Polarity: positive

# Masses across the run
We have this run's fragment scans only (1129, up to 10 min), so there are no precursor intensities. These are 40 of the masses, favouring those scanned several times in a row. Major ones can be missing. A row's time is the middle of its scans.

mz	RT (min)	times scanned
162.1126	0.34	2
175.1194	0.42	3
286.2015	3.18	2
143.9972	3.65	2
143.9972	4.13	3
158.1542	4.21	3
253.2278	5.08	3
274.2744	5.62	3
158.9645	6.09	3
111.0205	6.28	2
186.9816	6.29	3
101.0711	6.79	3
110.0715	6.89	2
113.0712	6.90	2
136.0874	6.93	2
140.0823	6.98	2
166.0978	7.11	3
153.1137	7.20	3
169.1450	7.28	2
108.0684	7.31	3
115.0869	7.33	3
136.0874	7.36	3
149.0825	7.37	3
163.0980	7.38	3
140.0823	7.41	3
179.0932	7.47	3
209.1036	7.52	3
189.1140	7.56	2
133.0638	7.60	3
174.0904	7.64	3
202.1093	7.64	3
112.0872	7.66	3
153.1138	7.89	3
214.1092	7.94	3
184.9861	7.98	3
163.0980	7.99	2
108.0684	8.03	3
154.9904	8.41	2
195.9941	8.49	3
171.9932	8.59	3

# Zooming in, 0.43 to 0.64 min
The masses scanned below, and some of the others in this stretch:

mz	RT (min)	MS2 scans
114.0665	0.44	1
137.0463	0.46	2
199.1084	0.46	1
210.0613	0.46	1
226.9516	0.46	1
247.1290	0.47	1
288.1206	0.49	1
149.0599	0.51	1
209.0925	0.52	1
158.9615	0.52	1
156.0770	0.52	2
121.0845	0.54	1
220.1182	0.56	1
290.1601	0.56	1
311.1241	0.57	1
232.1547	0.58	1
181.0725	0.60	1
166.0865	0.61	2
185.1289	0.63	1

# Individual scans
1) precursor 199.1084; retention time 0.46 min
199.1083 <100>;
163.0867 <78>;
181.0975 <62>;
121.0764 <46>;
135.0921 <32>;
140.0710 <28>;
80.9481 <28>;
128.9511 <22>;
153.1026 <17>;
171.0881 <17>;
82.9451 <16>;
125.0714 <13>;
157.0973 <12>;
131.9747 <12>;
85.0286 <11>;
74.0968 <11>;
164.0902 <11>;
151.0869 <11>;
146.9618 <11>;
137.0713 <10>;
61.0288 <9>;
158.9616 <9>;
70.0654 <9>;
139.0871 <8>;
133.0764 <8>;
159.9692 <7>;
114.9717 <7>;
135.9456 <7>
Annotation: C9H15N2O3+; most likely C9H14N2O3 as [M+H]+. No structure assigned. Confidence 0.87.
Annotated peaks: 61.0288 = C2H5O2+; 70.0654 = C4H8N+; 74.0968 = C4H12N+; 85.0286 = C4H5O2+; 121.0764 = C7H9N2+ loss of C2H6O3; 125.0714 = C6H9N2O+ loss of C3H6O2; 133.0764 = C8H9N2+; 135.0921 = C8H11N2+ loss of CH2O2 + H2O; 137.0713 = C7H9N2O+ loss of C2H6O2; 139.0871 = C7H11N2O+ loss of C2H4O2; 140.0710 = C7H10NO2+ loss of C2H5NO; 151.0869 = C8H11N2O+ loss of CH4O2; 153.1026 = C8H13N2O+ loss of CH2O2; 157.0973 = C7H13N2O2+ loss of C2H2O; 163.0867 = C9H11N2O+ loss of 2 H2O; 181.0975 = C9H13N2O2+ loss of H2O; 199.1083 = C9H15N2O3+ (precursor)
Possible structures for C9H14N2O3 [M+H]+ (probability): 2-Methyl-3-(2',3',4'-trihydroxybutyl)pyrazine, Cc1nccnc1CC(O)C(O)CO, p=25%; 4-(6-methylpyrazin-2-yl)butane-1,2,3-triol, Cc1cncc(CC(O)C(O)CO)n1, p=17%; other, p=58%

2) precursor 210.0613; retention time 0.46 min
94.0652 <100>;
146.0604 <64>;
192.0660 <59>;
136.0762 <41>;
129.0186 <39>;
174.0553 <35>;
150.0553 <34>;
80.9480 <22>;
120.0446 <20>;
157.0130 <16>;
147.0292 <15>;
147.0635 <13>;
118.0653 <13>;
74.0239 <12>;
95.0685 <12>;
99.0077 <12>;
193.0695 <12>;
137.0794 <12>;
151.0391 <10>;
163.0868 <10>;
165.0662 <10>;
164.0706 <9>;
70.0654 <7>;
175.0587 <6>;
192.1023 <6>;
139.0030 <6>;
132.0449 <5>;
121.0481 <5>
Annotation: C6H12NO7+; most likely C6H8O7 as [M+NH4]+. No structure assigned. Much of the strong signal is not assigned to this ion.

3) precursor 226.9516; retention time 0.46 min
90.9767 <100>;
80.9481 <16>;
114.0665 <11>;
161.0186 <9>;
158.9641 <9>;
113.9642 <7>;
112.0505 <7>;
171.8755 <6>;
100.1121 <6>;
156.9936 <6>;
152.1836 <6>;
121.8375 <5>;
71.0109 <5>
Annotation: Likely salt cluster ion. Confidence 0.80.

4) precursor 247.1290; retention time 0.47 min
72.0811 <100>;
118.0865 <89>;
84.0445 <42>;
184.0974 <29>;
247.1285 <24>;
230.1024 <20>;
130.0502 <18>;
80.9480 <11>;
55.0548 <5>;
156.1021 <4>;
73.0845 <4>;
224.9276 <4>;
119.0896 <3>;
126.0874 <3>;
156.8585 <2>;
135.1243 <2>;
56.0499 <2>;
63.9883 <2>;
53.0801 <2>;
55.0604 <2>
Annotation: [M+H]+ of C10H18N2O5, probably gamma-glutamylvaline, CC(C)C(NC(=O)CCC(N)C(=O)O)C(=O)O. Confidence 0.70. Class: Carboxylic acids and derivatives.
Annotated peaks: 55.0548 = C4H7+; 72.0811 = C4H10N+ valine immonium; 84.0445 = C4H6NO+; 118.0865 = C5H12NO2+; 130.0502 = C5H8NO3+; 156.1021 = C8H14NO2+ loss of C2H5NO3; 184.0974 = C9H14NO3+ loss of CH5NO2; 230.1024 = C10H16NO5+ loss of NH3; 247.1285 = C10H19N2O5+ (precursor)
Possible structures for C10H18N2O5 [M+H]+ (probability): gamma-glutamylvaline, CC(C)C(NC(=O)CCC(N)C(=O)O)C(=O)O, p=70%; 2-amino-5-[[(1S)-1-carboxybutyl]amino]-5-oxopentanoic acid, CCCC(NC(=O)CCC(N)C(=O)O)C(=O)O, p=4%; other, p=26%

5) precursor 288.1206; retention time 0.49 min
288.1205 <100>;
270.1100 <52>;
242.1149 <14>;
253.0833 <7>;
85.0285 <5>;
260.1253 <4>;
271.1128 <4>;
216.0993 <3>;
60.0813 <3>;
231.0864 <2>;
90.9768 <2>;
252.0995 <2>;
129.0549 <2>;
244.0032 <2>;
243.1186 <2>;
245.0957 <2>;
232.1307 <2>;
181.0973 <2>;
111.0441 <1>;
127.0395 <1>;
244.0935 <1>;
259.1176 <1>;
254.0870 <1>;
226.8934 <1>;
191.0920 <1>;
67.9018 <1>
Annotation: Best ion formula, uncertain: C14H19NNaO4+. A better scan would help confirm this. Confidence 0.72.
Annotated peaks: 60.0813 = C3H10N+; 85.0285 = C4H5O2+; 216.0993 = C11H15NNaO2+ loss of C3H4O2; 242.1149 = C13H17NNaO2+ loss of CH2O2; 260.1253 = C13H19NNaO3+ loss of CO; 270.1100 = C14H17NNaO3+ loss of H2O; 288.1205 = C14H19NNaO4+ (precursor)

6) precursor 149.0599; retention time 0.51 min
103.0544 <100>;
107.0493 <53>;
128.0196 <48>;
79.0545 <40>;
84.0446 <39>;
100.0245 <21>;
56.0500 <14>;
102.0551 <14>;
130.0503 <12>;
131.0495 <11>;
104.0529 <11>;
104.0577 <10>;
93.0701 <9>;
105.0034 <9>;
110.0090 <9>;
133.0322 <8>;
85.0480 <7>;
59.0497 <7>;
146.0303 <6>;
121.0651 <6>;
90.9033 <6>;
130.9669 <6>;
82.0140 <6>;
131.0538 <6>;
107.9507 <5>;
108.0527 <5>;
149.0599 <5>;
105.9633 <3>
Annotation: C9H9O2+; most likely C9H8O2 as [M+H]+. No structure assigned. Confidence 0.81.
Annotated peaks: 79.0545 = C6H7+ loss of C3H2O2; 93.0701 = C7H9+ loss of C2O2; 103.0544 = C8H7+ loss of CH2O2; 107.0493 = C7H7O+ loss of C2H2O; 121.0651 = C8H9O+ loss of CO; 131.0495 = C9H7O+ loss of H2O; 149.0599 = C9H9O2+ (precursor)
Possible structures (probability): O=C(O)CC(O)c1ccccc1 as [M+H-H2O]+, p=16%; 3-Isochromanone, O=C1Cc2ccccc2CO1 as [M+H]+, p=3%; other, p=81%

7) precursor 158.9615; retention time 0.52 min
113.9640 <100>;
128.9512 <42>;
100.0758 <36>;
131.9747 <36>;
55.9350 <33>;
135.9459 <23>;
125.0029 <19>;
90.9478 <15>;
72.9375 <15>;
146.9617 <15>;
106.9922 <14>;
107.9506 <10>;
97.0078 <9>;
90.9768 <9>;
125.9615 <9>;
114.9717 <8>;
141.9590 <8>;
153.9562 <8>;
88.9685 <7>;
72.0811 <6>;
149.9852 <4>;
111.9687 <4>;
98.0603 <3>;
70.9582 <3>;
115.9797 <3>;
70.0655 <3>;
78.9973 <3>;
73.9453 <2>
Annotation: Likely salt cluster ion. Confidence 0.80.

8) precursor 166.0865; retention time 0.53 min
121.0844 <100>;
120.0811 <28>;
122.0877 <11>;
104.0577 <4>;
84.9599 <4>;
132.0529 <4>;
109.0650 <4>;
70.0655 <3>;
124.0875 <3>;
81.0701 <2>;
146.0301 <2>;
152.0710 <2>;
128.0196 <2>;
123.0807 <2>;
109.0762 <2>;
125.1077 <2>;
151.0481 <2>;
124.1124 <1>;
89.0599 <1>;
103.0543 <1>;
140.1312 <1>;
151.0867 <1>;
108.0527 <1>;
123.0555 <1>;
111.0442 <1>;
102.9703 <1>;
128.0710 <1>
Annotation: Composition C9H12NO2+; not identified further. Much of the strong signal is not assigned to this ion.

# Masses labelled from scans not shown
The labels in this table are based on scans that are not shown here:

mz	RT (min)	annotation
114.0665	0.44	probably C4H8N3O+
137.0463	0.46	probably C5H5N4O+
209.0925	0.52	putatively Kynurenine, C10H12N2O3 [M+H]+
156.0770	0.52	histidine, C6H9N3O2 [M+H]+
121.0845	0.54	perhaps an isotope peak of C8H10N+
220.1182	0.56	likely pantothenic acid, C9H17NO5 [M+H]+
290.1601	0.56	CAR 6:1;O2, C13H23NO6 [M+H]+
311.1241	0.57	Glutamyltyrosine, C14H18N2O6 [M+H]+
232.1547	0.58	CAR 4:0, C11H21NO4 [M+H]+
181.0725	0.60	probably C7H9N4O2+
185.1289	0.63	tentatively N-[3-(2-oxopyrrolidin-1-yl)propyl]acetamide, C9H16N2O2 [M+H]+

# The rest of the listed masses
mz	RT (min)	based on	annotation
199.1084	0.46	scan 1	probably C9H14N2O3 [M+H]+
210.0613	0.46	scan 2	probably C6H8O7 [M+NH4]+ (the spectrum may be mixed)
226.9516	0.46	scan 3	probably a salt cluster ion
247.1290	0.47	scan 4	likely gamma-glutamylvaline, C10H18N2O5 [M+H]+
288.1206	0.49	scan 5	tentatively C14H19NNaO4+
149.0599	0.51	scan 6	probably C9H8O2 [M+H]+
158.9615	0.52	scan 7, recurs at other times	probably a salt cluster ion (perhaps background, or a peak's tail)
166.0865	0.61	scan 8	probably C9H12NO2+ (the spectrum may be mixed)